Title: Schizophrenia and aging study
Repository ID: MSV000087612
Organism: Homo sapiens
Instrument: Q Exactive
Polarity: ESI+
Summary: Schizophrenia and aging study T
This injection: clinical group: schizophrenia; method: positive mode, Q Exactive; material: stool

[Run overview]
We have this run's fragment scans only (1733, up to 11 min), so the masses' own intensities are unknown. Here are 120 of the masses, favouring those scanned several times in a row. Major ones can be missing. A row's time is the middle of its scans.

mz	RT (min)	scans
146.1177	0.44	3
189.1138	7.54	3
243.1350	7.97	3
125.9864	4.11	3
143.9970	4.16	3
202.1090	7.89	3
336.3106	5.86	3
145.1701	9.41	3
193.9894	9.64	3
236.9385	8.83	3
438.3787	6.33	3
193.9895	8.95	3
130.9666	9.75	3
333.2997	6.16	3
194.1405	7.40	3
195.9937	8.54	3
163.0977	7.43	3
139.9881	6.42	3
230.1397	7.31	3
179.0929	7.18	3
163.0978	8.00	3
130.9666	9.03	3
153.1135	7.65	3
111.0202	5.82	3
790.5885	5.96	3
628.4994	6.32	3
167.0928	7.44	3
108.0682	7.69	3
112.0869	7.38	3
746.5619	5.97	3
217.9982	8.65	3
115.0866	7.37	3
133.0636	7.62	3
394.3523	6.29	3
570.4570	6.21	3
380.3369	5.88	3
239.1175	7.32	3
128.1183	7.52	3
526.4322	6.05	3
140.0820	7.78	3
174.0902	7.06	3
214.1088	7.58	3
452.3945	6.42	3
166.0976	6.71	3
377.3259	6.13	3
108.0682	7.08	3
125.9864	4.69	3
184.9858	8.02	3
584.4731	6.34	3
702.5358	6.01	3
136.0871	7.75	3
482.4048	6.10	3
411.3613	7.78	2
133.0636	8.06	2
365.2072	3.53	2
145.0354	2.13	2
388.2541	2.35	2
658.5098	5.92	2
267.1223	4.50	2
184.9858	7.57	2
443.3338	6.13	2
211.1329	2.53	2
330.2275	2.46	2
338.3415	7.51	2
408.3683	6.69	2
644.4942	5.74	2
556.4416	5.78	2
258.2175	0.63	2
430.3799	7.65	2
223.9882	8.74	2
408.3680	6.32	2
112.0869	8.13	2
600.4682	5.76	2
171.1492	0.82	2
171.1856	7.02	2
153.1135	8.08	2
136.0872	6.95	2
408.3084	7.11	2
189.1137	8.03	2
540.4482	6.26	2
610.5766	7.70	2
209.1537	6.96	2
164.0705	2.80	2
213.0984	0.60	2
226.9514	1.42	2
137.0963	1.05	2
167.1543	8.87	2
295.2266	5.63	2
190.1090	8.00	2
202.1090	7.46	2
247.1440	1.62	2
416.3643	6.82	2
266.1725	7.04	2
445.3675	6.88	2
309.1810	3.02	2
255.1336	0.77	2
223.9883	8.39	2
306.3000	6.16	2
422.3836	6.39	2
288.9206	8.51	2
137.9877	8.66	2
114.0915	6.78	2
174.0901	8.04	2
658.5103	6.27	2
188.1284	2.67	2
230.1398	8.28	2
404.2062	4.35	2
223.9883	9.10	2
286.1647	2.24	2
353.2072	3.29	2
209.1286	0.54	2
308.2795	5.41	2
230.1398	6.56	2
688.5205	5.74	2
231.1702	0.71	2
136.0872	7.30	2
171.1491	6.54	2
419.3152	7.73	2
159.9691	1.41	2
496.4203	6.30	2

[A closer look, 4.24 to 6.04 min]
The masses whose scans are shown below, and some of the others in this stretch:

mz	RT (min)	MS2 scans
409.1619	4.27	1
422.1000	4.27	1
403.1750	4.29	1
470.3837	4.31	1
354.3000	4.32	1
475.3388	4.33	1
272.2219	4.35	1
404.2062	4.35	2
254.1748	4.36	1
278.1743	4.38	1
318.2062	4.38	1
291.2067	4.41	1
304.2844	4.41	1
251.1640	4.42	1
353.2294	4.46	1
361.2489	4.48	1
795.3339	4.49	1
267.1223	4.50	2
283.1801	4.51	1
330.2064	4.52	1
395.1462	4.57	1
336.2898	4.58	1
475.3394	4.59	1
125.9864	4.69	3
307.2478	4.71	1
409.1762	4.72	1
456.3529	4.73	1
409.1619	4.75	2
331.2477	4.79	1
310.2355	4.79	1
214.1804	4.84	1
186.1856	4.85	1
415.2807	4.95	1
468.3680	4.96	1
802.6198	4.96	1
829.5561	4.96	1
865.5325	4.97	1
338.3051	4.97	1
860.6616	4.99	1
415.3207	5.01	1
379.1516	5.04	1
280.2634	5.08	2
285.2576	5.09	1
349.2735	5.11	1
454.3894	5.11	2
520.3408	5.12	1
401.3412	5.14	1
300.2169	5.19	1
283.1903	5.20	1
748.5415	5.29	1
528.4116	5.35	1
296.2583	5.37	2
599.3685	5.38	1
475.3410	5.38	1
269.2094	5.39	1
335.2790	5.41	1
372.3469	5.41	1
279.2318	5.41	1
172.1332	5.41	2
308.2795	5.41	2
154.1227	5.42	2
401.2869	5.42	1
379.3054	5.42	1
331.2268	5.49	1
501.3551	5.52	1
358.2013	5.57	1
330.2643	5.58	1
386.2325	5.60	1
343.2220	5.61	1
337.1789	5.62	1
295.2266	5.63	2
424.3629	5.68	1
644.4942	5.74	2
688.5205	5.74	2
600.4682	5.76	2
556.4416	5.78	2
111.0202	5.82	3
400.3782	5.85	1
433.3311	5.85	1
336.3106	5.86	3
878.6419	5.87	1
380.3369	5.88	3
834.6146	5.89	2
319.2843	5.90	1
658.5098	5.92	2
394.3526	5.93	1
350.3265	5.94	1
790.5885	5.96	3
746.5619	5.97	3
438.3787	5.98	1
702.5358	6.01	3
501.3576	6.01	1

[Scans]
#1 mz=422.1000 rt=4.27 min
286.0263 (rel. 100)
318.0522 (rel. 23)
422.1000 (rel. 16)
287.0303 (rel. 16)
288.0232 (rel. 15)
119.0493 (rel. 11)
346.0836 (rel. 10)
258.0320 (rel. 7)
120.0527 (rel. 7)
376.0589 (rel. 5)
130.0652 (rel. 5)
[M+H]+ of C20H20ClNO7, probably O-Des[2-aminoethyl]-O-carboxymethyl dehydroamlodipine, CCOC(=O)c1c(COCC(=O)O)nc(C)c(C(=O)OC)c1-c1ccccc1Cl. Likely class: Benzene and substituted derivatives.
Assigned peaks:
422.1000 C20H21ClNO7+ precursor
376.0589 C18H15ClNO6+ loss of C2H6O
346.0836 C18H17ClNO4+ (piece *Cc1nc(C)c(C(=O)OC)c(-c2ccccc2Cl)c1C(=O)OCC)
318.0522 C16H13ClNO4+ loss of C4H8O3
286.0263 C15H9ClNO3+ loss of C5H12O4
258.0320 C14H9ClNO2+ loss of C6H12O5
130.0652 C9H8N+
119.0493 C8H7O+
Ranked candidates for C20H20ClNO7 [M+H]+:
90% O-Des[2-aminoethyl]-O-carboxymethyl dehydroamlodipine, CCOC(=O)c1c(COCC(=O)O)nc(C)c(C(=O)OC)c1-c1ccccc1Cl
10% something else

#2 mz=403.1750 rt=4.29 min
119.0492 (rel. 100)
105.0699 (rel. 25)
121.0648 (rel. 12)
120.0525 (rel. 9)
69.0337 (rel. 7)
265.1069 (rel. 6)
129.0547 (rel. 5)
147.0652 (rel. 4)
Likely formula C22H26O7 ([M+H]+, ion C22H27O7+).
Assigned peaks:
265.1069 C14H17O5+ loss of C8H10O2
147.0652 C6H11O4+
129.0547 C6H9O3+
121.0648 C8H9O+
119.0492 C8H7O+
105.0699 C8H9+
69.0337 C4H5O+
Ranked candidates for C22H26O7 [M+H]+:
6% Cc1ccc(C2OC3COC(c4ccc(CO)cc4)OC3C(C(O)CO)O2)cc1 (in silico)
4% Cc1ccc(C2OCC3OC(c4ccc(CO)cc4)OC(C(O)CO)C3O2)cc1 (in silico)
4% Cc1ccc(C(=O)OCC(O)C(O)C(O)C2COC(c3ccc(C)cc3)O2)cc1 (in silico)
86% something else

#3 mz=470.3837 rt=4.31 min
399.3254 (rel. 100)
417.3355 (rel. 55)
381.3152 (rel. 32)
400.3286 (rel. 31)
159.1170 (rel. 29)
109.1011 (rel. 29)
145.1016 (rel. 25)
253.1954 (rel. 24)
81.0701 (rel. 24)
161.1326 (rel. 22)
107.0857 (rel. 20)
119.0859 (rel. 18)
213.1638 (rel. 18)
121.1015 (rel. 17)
Likely formula C27H48O5 ([M+NH4]+, ion C27H52NO5+). Likely class: Steroids and steroid derivatives.
Assigned peaks:
417.3355 C27H45O3+ loss of 2 H2O + NH3
399.3254 C27H43O2+
381.3152 C27H41O+
253.1954 C19H25+
213.1638 C16H21+
161.1326 C12H17+
159.1170 C12H15+
145.1016 C11H13+
121.1015 C9H13+
119.0859 C9H11+
109.1011 C8H13+
107.0857 C8H11+
81.0701 C6H9+
Ranked candidates for C27H48O5 [M+NH4]+:
14% 5beta-Bufol, CC(CCCC(C)(O)CO)C1CCC2C3C(O)CC4CC(O)CCC4(C)C3CC(O)C12C
8% 5b-Cholestane-3a,7a,12a,24,25-pentol, CC(CCC(O)C(C)(C)O)C1CCC2C3C(O)CC4CC(O)CCC4(C)C3CC(O)C12C
5% 5b-Cholestane-3a,7a,12a,23R,25-pentol, CC(CC(O)CC(C)(C)O)C1CCC2C3C(O)CC4CC(O)CCC4(C)C3CC(O)C12C
4% 5beta-cholestane-3alpha,7alpha,12alpha,24,26-pentol, CC(CO)C(O)CCC(C)C1CCC2C3C(O)CC4CC(O)CCC4(C)C3CC(O)C12C
69% something else

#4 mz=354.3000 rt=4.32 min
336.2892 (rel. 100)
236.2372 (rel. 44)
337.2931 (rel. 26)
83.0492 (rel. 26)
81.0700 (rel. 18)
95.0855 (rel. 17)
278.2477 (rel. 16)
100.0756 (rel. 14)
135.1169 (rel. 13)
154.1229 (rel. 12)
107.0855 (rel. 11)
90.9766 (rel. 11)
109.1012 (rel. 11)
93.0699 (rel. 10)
Likely formula C21H39NO3 ([M+H]+, ion C21H40NO3+).
Assigned peaks:
336.2892 C21H38NO2+ loss of H2O
278.2477 C18H32NO+ loss of C3H8O2
236.2372 C16H30N+ loss of C5H10O3
154.1229 C9H16NO+
135.1169 C10H15+
109.1012 C8H13+
107.0855 C8H11+
100.0756 C5H10NO+
95.0855 C7H11+
93.0699 C7H9+
83.0492 C5H7O+
81.0700 C6H9+

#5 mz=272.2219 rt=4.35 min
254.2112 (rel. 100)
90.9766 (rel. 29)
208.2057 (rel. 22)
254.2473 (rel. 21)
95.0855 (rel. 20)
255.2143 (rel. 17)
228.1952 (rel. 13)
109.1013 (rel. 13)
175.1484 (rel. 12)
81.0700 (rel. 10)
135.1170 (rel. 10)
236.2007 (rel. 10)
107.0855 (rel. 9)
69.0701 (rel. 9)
Likely formula C15H29NO3 ([M+H]+, ion C15H30NO3+).
Assigned peaks:
254.2112 C15H28NO2+ loss of H2O
236.2007 C15H26NO+ loss of 2 H2O
228.1952 C13H26NO2+ loss of C2H4O
208.2057 C14H26N+ loss of CH2O2 + H2O
175.1484 C13H19+
135.1170 C10H15+
109.1013 C8H13+ loss of C7H17NO3
107.0855 C8H11+
95.0855 C7H11+ loss of C8H19NO3
81.0700 C6H9+ loss of C9H21NO3
69.0701 C5H9+

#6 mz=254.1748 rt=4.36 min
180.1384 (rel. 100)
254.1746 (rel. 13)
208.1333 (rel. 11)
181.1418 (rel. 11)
Likely formula C14H23NO3 ([M+H]+, ion C14H24NO3+).
Assigned peaks:
254.1746 C14H24NO3+ precursor
208.1333 C12H18NO2+ loss of C2H6O
180.1384 C11H18NO+ loss of C3H6O2

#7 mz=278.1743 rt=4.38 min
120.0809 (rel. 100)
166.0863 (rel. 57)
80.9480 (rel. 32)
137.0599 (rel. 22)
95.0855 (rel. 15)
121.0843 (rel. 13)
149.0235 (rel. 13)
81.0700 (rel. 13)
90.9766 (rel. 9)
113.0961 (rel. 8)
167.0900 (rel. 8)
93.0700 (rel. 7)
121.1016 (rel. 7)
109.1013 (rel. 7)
Tentatively Phe-C7:0, CCCCCCC(=O)NC(Cc1ccccc1)C(=O)O (C16H23NO3, [M+H]+).
Assigned peaks:
166.0863 C9H12NO2+ loss of C7H12O
149.0235 C8H5O3+ loss of C8H19N
137.0599 C8H9O2+ loss of C8H15NO
121.1016 C9H13+ loss of C7H11NO3
120.0809 C8H10N+ loss of C8H14O3
113.0961 C7H13O+ loss of C9H11NO2
109.1013 C8H13+ loss of C8H11NO3
95.0855 C7H11+ loss of C9H13NO3
93.0700 C7H9+ loss of C9H15NO3
81.0700 C6H9+ loss of C10H15NO3
Ranked candidates for C16H23NO3 [M+H]+:
60% Phe-C7:0, CCCCCCC(=O)NC(Cc1ccccc1)C(=O)O
40% something else

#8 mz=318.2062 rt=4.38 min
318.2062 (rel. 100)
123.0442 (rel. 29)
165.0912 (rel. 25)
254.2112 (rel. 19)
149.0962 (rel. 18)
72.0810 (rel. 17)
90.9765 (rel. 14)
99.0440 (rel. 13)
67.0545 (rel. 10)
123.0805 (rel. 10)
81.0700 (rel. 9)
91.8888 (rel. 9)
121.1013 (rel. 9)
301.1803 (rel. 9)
Ion formula C19H28NO3+; adduct and structure open.
Assigned peaks:
318.2062 C19H28NO3+ precursor
301.1803 C19H25O3+ loss of NH3
165.0912 C10H13O2+ loss of C9H15NO
149.0962 C10H13O+ loss of C9H15NO2
123.0805 C8H11O+ loss of C11H17NO2
123.0442 C7H7O2+ loss of C12H21NO
121.1013 C9H13+ loss of C10H15NO3
99.0440 C5H7O2+
81.0700 C6H9+
72.0810 C4H10N+
67.0545 C5H7+

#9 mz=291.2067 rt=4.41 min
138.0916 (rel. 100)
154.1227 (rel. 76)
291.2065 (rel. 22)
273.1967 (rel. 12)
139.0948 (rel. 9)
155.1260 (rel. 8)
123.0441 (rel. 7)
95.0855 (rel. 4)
Formula C17H26N2O2 ([M+H]+), rings plus double bonds: 6. No structure assigned.
Assigned peaks:
291.2065 C17H27N2O2+ precursor
273.1967 C17H25N2O+ loss of H2O
154.1227 C9H16NO+ loss of C8H11NO
138.0916 C8H12NO+ loss of C9H15NO
123.0441 C7H7O2+ loss of C10H20N2
95.0855 C7H11+ loss of C10H16N2O2

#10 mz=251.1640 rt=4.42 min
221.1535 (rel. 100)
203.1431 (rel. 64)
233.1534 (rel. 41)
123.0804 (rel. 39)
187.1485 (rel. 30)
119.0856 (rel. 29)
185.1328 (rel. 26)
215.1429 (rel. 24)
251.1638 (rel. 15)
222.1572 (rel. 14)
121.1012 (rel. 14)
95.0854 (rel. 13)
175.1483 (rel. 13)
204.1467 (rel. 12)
Likely formula C15H22O3 ([M+H]+, ion C15H23O3+).
Assigned peaks:
251.1638 C15H23O3+ precursor
233.1534 C15H21O2+ loss of H2O
221.1535 C14H21O2+ loss of CH2O
215.1429 C15H19O+ loss of 2 H2O
203.1431 C14H19O+ loss of CH4O2
187.1485 C14H19+ loss of CH2O2 + H2O
185.1328 C14H17+
175.1483 C13H19+ loss of C2H4O3
123.0804 C8H11O+ loss of C7H12O2
121.1012 C9H13+ loss of C6H10O3
119.0856 C9H11+ loss of C6H12O3
95.0854 C7H11+ loss of C8H12O3

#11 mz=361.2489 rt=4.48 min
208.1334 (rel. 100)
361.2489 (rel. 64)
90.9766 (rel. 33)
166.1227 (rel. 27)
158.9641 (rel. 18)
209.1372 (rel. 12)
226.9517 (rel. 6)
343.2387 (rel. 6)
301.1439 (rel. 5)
Best ion formula, uncertain: C21H33N2O3+.
Assigned peaks:
361.2489 C21H33N2O3+ precursor
343.2387 C21H31N2O2+ loss of H2O
208.1334 C12H18NO2+ loss of C9H15NO
166.1227 C10H16NO+ loss of C11H17NO2
Ranked candidates for C21H32N2O3 [M+H]+:
13% O=C(CN1CC2(CCCCC2)CC1=O)CN1CC2(CCCCC2)CC1=O (in silico)
87% something else

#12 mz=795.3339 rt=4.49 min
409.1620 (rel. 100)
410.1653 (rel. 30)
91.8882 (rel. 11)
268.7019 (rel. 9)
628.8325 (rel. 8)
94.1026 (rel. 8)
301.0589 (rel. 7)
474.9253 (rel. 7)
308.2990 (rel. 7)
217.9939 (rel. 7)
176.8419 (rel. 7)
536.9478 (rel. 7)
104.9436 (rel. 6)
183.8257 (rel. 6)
Likely formula C22H26O6 ([2M+Na]+, ion C44H52NaO12+). Another ion of the same compound would help confirm this.
Assigned peaks:
409.1620 C22H26NaO6+

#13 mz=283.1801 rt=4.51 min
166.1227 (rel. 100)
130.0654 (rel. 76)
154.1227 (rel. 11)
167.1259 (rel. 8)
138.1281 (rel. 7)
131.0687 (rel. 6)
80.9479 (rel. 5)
Likely formula C18H22N2O ([M+H]+, ion C18H23N2O+).
Assigned peaks:
166.1227 C10H16NO+ loss of C8H7N
154.1227 C9H16NO+ loss of C9H7N
138.1281 C9H16N+ loss of C9H7NO
130.0654 C9H8N+ loss of C9H15NO

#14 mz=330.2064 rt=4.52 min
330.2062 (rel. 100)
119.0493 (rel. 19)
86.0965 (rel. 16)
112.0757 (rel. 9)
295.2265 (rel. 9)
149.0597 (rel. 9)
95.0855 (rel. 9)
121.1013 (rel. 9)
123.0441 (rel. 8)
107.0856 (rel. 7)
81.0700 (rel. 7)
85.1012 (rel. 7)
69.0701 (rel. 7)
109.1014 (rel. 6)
Best ion formula, uncertain: C20H28NO3+.
Assigned peaks:
330.2062 C20H28NO3+ precursor
149.0597 C9H9O2+ loss of C11H19NO
123.0441 C7H7O2+
121.1013 C9H13+
119.0493 C8H7O+
112.0757 C6H10NO+
109.1014 C8H13+
107.0856 C8H11+
95.0855 C7H11+
86.0965 C5H12N+
85.1012 C6H13+
81.0700 C6H9+
69.0701 C5H9+

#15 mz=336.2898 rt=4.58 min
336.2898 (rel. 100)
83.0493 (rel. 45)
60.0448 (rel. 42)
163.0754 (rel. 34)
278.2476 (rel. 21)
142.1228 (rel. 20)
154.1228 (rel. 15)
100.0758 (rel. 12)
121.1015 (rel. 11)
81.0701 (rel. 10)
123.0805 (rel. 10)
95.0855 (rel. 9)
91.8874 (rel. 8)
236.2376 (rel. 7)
Ion formula C21H38NO2+; adduct and structure open. A better scan would help confirm this.
Assigned peaks:
336.2898 C21H38NO2+ precursor
278.2476 C18H32NO+ loss of C3H6O
236.2376 C16H30N+ loss of C5H8O2
163.0754 C10H11O2+
154.1228 C9H16NO+ loss of C12H22O
142.1228 C8H16NO+ loss of C13H22O
123.0805 C8H11O+
121.1015 C9H13+
100.0758 C5H10NO+
95.0855 C7H11+
83.0493 C5H7O+
81.0701 C6H9+
60.0448 C2H6NO+

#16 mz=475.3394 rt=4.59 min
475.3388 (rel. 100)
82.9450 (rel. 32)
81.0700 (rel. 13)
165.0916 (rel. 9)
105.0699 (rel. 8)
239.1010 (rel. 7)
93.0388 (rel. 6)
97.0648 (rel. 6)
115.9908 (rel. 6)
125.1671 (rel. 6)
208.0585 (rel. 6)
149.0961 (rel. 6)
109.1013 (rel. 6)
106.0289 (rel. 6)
Best ion formula, uncertain: C27H48NaO5+. Another ion of the same compound would help confirm this.

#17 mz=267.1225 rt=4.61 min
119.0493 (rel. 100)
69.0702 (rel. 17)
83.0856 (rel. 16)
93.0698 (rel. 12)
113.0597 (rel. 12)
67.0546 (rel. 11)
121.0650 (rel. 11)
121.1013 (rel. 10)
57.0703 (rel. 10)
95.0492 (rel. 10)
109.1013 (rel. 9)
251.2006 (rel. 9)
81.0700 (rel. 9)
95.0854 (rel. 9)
Likely formula C14H18O5 ([M+H]+, ion C14H19O5+).
Assigned peaks:
121.1013 C9H13+ loss of C5H6O5
121.0650 C8H9O+ loss of C6H10O4
119.0493 C8H7O+ loss of C6H12O4
113.0597 C6H9O2+ loss of C8H10O3
109.1013 C8H13+ loss of C6H6O5
95.0854 C7H11+ loss of C7H8O5
95.0492 C6H7O+ loss of C8H12O4
93.0698 C7H9+ loss of C7H10O5
83.0856 C6H11+ loss of C8H8O5
81.0700 C6H9+ loss of C8H10O5
69.0702 C5H9+ loss of C9H10O5
67.0546 C5H7+
57.0703 C4H9+

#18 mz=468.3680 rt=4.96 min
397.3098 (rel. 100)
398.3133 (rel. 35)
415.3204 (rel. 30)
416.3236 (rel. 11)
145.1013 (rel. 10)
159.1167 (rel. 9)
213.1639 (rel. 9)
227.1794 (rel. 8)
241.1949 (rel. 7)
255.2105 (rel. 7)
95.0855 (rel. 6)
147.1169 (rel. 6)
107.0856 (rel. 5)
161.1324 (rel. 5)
Level 2: trihydroxycholestanoic acid | C27H46O5 | [M+NH4]+ | CC(CCCC(C)C1CCC2C3C(O)CC4CC(O)CCC4(C)C3CC(O)C12C)C(=O)O.
Assigned peaks:
415.3204 C27H43O3+ loss of 2 H2O + NH3
397.3098 C27H41O2+
255.2105 C19H27+
241.1949 C18H25+
227.1794 C17H23+
213.1639 C16H21+
161.1324 C12H17+
159.1167 C12H15+
147.1169 C11H15+
145.1013 C11H13+
107.0856 C8H11+
95.0855 C7H11+

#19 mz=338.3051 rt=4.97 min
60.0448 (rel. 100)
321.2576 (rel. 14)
Ion formula C21H40NO2+; adduct and structure open.
Assigned peaks:
60.0448 C2H6NO+

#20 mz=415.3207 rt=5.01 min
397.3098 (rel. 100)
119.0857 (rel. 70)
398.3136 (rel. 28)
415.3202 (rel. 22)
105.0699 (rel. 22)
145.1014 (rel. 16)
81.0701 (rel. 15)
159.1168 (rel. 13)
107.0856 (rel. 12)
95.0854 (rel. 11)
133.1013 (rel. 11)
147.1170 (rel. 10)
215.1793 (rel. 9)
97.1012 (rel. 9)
Appears at about the same time as scan 18, and the two masses fit one molecule, C27H46O5, as [M+NH4]+ there and [M+H-2H2O]+ here. So this ion is probably C27H43O3+.
Assigned peaks:
415.3202 C27H43O3+ precursor
397.3098 C27H41O2+ loss of H2O
215.1793 C16H23+
159.1168 C12H15+
147.1170 C11H15+
145.1014 C11H13+
133.1013 C10H13+
119.0857 C9H11+
107.0856 C8H11+
105.0699 C8H9+
97.1012 C7H13+
95.0854 C7H11+
81.0701 C6H9+

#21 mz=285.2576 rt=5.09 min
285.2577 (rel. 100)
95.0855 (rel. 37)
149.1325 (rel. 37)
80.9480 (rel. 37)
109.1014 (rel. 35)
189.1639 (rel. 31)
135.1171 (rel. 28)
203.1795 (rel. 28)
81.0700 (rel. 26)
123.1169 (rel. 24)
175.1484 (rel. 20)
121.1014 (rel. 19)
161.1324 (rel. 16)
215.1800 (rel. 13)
Ion formula C21H33+; adduct and structure open. Likely class: Steroids and steroid derivatives.
Assigned peaks:
285.2577 C21H33+ precursor
215.1800 C16H23+ loss of C5H10
203.1795 C15H23+ loss of C6H10
189.1639 C14H21+ loss of C7H12
175.1484 C13H19+ loss of C8H14
161.1324 C12H17+ loss of C9H16
149.1325 C11H17+ loss of C10H16
135.1171 C10H15+ loss of C11H18
123.1169 C9H15+ loss of C12H18
121.1014 C9H13+ loss of C12H20
109.1014 C8H13+ loss of C13H20
95.0855 C7H11+ loss of C14H22
81.0700 C6H9+
Ranked candidates:
45% pregnanediol, CC(O)C1CCC2C3CCC4CC(O)CCC4(C)C3CCC12C as [M+H-2H2O]+
4% 5alpha-pregnene-3beta-ol, C=CC1CCC2C3CCC4CC(O)CCC4(C)C3CCC12C as [M+H-H2O]+
51% something else

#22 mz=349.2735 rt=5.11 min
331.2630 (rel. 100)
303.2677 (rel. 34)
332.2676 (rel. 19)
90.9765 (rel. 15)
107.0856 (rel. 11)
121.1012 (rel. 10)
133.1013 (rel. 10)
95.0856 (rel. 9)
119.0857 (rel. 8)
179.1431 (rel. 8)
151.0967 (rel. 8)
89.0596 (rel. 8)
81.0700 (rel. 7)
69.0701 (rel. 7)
Ion formula C22H37O3+; adduct and structure open.
Assigned peaks:
331.2630 C22H35O2+ loss of H2O
303.2677 C21H35O+ loss of CH2O2
179.1431 C12H19O+ loss of C10H18O2
133.1013 C10H13+
121.1012 C9H13+
119.0857 C9H11+
107.0856 C8H11+
95.0856 C7H11+
81.0700 C6H9+
69.0701 C5H9+

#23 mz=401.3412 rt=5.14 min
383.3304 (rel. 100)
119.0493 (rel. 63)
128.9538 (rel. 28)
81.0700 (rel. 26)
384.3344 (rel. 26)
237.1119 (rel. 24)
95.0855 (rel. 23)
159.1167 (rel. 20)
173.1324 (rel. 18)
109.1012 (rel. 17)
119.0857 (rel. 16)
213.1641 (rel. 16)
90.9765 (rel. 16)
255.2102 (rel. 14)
Ion formula C27H45O2+; adduct and structure open.
Assigned peaks:
383.3304 C27H43O+ loss of H2O
255.2102 C19H27+ loss of C8H18O2
213.1641 C16H21+ loss of C11H24O2
173.1324 C13H17+
159.1167 C12H15+
119.0857 C9H11+
119.0493 C8H7O+
109.1012 C8H13+
95.0855 C7H11+
81.0700 C6H9+

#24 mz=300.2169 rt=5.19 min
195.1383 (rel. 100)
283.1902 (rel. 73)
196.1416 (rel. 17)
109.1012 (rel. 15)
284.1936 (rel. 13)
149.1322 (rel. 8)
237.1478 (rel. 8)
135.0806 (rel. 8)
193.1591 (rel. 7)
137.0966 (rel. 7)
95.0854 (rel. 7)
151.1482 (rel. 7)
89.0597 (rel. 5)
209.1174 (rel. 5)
Ion formula C16H30NO4+; adduct and structure open.
Assigned peaks:
283.1902 C16H27O4+ loss of NH3
237.1478 C14H21O3+
195.1383 C12H19O2+ loss of C4H11NO2
193.1591 C13H21O+ loss of C3H9NO3
151.1482 C11H19+ loss of C5H11NO4
149.1322 C11H17+ loss of C5H13NO4
137.0966 C9H13O+ loss of C7H17NO3
135.0806 C9H11O+
109.1012 C8H13+ loss of C8H17NO4
95.0854 C7H11+

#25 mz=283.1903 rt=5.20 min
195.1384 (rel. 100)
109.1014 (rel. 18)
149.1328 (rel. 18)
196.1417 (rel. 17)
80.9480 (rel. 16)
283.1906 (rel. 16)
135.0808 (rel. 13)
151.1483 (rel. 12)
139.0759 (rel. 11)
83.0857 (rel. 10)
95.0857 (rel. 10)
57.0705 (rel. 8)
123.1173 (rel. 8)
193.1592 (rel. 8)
Likely formula C16H26O4 ([M+H]+, ion C16H27O4+).
Assigned peaks:
283.1906 C16H27O4+ precursor
195.1384 C12H19O2+ loss of C4H8O2
193.1592 C13H21O+ loss of C3H6O3
151.1483 C11H19+ loss of C5H8O4
149.1328 C11H17+ loss of C5H10O4
139.0759 C8H11O2+ loss of C8H16O2
135.0808 C9H11O+ loss of C7H16O3
123.1173 C9H15+ loss of C7H12O4
109.1014 C8H13+ loss of C8H14O4
95.0857 C7H11+ loss of C9H16O4
83.0857 C6H11+
57.0705 C4H9+

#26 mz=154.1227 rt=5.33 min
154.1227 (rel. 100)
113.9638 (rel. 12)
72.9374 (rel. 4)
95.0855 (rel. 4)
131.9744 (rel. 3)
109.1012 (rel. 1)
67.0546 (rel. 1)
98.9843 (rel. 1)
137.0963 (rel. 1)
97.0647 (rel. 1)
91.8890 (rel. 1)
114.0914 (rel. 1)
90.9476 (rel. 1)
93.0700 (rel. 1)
Likely inorganic or metal-containing ion.

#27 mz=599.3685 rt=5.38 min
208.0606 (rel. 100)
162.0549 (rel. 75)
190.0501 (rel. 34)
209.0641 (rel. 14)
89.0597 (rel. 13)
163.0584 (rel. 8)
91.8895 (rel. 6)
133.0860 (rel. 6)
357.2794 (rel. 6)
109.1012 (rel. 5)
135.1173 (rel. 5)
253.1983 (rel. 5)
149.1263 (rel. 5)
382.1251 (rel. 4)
Best ion formula, uncertain: C34H51N2O7+.
Assigned peaks:
357.2794 C24H37O2+
208.0606 C10H10NO4+
190.0501 C10H8NO3+
162.0549 C9H8NO2+
135.1173 C10H15+
109.1012 C8H13+

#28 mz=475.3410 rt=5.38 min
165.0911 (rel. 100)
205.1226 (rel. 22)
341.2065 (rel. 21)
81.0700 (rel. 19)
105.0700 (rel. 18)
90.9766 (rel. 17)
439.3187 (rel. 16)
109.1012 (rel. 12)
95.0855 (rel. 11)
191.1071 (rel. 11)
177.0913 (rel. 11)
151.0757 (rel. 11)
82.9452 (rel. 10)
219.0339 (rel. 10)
Likely formula C29H46O5 ([M+H]+, ion C29H47O5+).
Assigned peaks:
205.1226 C13H17O2+
191.1071 C12H15O2+
177.0913 C11H13O2+
165.0911 C10H13O2+
151.0757 C9H11O2+
109.1012 C8H13+
105.0700 C8H9+
95.0855 C7H11+
81.0700 C6H9+

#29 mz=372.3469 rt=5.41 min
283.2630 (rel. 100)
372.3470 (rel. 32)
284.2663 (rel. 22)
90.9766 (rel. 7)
[M]+ of C22H46NO3; probably 2-hexadecanoyloxyethyl-(2-hydroxyethyl)-dimethylazanium, CCCCCCCCCCCCCCCC(=O)OCC[N+](C)(C)CCO or a near isomer.
Assigned peaks:
372.3470 C22H46NO3+ precursor
283.2630 C18H35O2+ loss of C4H11NO

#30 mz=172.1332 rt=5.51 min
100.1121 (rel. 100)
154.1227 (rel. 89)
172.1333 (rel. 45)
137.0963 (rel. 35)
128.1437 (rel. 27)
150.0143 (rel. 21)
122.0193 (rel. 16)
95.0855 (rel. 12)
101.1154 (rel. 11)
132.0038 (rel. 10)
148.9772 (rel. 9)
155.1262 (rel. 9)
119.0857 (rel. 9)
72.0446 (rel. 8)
[M+H]+ of C9H17NO2, probably gabapentin, NCC1(CC(=O)O)CCCCC1.
Assigned peaks:
172.1333 C9H18NO2+ precursor
154.1227 C9H16NO+ loss of H2O
137.0963 C9H13O+ loss of H2O + NH3
128.1437 C8H18N+ loss of CO2
119.0857 C9H11+ loss of 2 H2O + NH3
100.1121 C6H14N+ loss of C3H4O2
95.0855 C7H11+ loss of C2H7NO2
72.0446 C3H6NO+ loss of C6H12O
Ranked candidates for C9H17NO2 [M+H]+:
88% gabapentin, NCC1(CC(=O)O)CCCCC1
12% something else

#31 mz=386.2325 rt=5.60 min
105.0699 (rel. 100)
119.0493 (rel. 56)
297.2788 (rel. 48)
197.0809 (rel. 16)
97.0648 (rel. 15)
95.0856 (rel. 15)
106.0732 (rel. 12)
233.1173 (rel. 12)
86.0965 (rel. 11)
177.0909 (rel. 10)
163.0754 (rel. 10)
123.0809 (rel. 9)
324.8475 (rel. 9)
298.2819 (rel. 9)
Best ion formula, uncertain: C23H32NO4+.
Assigned peaks:
233.1173 C14H17O3+ loss of C9H15NO
197.0809 C10H13O4+ loss of C13H19N
177.0909 C11H13O2+
163.0754 C10H11O2+
123.0809 C8H11O+
119.0493 C8H7O+
105.0699 C8H9+
97.0648 C6H9O+
95.0856 C7H11+
86.0965 C5H12N+

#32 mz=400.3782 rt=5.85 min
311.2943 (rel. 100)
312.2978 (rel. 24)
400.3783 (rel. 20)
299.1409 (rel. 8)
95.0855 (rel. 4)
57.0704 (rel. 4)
Tentatively 2-hydroxyethyl-dimethyl-(2-octadecanoyloxyethyl)azanium, CCCCCCCCCCCCCCCCCC(=O)OCC[N+](C)(C)CCO or a related isomer (C24H50NO3, [M]+).
Assigned peaks:
400.3783 C24H50NO3+ precursor
311.2943 C20H39O2+ loss of C4H11NO
95.0855 C7H11+
57.0704 C4H9+

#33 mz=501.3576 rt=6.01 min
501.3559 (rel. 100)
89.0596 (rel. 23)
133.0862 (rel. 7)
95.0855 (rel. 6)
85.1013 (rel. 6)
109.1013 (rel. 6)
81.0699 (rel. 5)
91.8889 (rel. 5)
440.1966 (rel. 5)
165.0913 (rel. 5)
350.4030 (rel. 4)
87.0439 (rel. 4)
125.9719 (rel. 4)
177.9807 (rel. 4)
Best ion formula, uncertain: C31H49O5+.
Assigned peaks:
501.3559 C31H49O5+ precursor
165.0913 C10H13O2+
109.1013 C8H13+
95.0855 C7H11+
87.0439 C4H7O2+
85.1013 C6H13+
81.0699 C6H9+

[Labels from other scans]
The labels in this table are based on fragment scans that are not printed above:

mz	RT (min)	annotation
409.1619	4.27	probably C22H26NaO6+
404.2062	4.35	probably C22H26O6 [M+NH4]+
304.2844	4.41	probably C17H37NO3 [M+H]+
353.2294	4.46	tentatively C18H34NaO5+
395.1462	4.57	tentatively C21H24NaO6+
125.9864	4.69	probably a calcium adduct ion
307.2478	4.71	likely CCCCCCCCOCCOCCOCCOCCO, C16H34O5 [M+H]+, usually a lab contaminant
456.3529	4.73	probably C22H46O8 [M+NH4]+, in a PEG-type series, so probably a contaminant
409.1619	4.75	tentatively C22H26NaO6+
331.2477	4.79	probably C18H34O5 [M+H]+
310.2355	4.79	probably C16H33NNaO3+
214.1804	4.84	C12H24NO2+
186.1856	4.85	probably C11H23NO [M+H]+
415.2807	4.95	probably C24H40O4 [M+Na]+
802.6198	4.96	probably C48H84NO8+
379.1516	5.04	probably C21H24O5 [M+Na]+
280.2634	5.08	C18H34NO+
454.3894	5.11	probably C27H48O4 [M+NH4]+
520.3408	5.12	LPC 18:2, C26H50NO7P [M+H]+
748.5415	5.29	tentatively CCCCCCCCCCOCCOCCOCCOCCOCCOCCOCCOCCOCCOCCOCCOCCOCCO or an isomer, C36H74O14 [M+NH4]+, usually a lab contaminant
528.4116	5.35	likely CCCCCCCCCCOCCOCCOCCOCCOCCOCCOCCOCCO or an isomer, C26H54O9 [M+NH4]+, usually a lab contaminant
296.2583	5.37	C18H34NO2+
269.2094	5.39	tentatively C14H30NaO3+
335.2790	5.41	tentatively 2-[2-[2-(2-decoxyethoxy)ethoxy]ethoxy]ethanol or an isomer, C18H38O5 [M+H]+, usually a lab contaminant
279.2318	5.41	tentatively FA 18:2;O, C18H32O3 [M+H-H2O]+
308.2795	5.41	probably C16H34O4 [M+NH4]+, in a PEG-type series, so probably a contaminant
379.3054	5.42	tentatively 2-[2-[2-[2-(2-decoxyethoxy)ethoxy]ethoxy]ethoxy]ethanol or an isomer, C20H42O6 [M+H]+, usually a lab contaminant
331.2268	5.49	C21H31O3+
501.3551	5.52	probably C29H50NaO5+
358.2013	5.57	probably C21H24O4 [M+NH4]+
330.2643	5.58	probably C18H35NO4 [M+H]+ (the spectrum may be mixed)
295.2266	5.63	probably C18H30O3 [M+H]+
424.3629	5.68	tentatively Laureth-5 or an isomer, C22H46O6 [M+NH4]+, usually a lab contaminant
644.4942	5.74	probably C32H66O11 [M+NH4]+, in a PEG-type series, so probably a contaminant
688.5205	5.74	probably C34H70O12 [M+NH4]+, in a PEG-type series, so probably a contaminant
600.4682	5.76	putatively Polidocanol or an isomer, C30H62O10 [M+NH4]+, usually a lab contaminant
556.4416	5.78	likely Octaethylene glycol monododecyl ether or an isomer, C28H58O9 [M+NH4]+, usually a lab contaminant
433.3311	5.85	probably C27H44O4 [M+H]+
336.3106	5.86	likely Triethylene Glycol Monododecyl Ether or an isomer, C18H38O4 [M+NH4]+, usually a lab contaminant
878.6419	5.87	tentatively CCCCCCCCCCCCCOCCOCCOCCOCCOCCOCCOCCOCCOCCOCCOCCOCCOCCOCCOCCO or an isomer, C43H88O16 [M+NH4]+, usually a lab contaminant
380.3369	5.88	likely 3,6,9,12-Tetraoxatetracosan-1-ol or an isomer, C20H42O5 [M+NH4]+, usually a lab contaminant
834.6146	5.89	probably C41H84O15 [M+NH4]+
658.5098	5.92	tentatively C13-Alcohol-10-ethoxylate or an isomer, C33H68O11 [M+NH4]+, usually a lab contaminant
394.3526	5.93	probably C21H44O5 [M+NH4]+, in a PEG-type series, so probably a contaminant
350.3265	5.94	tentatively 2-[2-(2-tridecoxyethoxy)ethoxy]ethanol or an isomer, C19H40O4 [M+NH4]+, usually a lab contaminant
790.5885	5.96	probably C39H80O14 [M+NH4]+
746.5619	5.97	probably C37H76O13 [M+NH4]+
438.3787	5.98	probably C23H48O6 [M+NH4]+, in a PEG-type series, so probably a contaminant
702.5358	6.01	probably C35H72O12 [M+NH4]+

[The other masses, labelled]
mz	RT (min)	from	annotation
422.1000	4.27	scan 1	likely O-Des[2-aminoethyl]-O-carboxymethyl dehydroamlodipine, C20H20ClNO7 [M+H]+
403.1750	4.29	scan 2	probably C22H26O7 [M+H]+
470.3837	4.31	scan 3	probably C27H48O5 [M+NH4]+
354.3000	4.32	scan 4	probably C21H39NO3 [M+H]+
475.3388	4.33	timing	probably [M+Na]+ of the molecule that gives 470.3837 (C27H48O5)
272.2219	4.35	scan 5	probably C15H29NO3 [M+H]+
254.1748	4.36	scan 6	probably C14H23NO3 [M+H]+
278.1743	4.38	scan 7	tentatively Phe-C7:0, C16H23NO3 [M+H]+
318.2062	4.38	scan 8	C19H28NO3+
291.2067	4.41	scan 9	probably C17H26N2O2 [M+H]+
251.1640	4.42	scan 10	probably C15H22O3 [M+H]+
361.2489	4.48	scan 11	tentatively C21H33N2O3+
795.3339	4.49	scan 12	probably C22H26O6 [2M+Na]+
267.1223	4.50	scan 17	probably C14H18O5 [M+H]+
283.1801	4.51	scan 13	probably C18H22N2O [M+H]+
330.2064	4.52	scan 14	tentatively C20H28NO3+
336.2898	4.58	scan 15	probably C21H38NO2+
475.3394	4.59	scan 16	tentatively C27H48NaO5+
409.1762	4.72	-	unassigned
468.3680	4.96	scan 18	putatively trihydroxycholestanoic acid, C27H46O5 [M+NH4]+
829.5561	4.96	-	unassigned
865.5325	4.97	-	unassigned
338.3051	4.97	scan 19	C21H40NO2+
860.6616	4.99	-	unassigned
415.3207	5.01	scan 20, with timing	probably [M+H-2H2O]+ of the molecule that gives 468.3680 (putatively trihydroxycholestanoic acid)
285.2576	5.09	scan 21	C21H33+
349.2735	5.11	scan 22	C22H37O3+
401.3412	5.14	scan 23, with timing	probably [M+H-2H2O]+ of the molecule that gives 454.3894 (C27H48O4)
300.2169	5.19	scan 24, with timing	probably [M+NH4]+ of the molecule that gives 283.1903 (C16H26O4)
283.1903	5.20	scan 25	probably C16H26O4 [M+H]+
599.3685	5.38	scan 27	tentatively C34H51N2O7+
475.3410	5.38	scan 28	probably C29H46O5 [M+H]+
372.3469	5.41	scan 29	likely 2-hexadecanoyloxyethyl-(2-hydroxyethyl)-dimethylazanium or an isomer, C22H46NO3 [M]+
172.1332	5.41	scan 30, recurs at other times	likely gabapentin, C9H17NO2 [M+H]+ (perhaps background, or a peak's tail)
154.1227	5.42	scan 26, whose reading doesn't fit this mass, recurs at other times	unassigned (perhaps background, or a peak's tail)
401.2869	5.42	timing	probably [M+Na]+ of the molecule that gives 379.3054 (C20H42O6), usually a lab contaminant
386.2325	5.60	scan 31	tentatively C23H32NO4+
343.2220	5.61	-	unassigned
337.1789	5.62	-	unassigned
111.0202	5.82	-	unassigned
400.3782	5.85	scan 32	tentatively 2-hydroxyethyl-dimethyl-(2-octadecanoyloxyethyl)azanium or an isomer, C24H50NO3 [M]+, usually a lab contaminant
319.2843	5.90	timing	probably [M+H]+ of the molecule that gives 336.3106 (likely Triethylene Glycol Monododecyl Ether or an isomer), usually a lab contaminant
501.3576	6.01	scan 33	tentatively C31H49O5+

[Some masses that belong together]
- At 4.31 min, 2 masses probably come from one molecule, C27H48O5: 470.3837 [M+NH4]+ and 475.3388 [M+Na]+.
- At 4.96 min, 2 masses probably come from one molecule, putatively trihydroxycholestanoic acid (C27H46O5): 468.3680 [M+NH4]+ and 415.3207 [M+H-2H2O]+.
- At 5.11 min, 2 masses probably come from one molecule, C27H48O4: 454.3894 [M+NH4]+ and 401.3412 [M+H-2H2O]+.
- At 5.20 min, 2 masses probably come from one molecule, C16H26O4: 283.1903 [M+H]+ and 300.2169 [M+NH4]+.
- At 5.42 min, 2 masses probably come from one molecule, tentatively 2-[2-[2-[2-(2-decoxyethoxy)ethoxy]ethoxy]ethoxy]ethanol or an isomer (C20H42O6), usually a lab contaminant: 379.3054 [M+H]+ and 401.2869 [M+Na]+.
- At 5.86 min, 2 masses probably come from one molecule, likely Triethylene Glycol Monododecyl Ether or an isomer (C18H38O4), usually a lab contaminant: 336.3106 [M+NH4]+ and 319.2843 [M+H]+.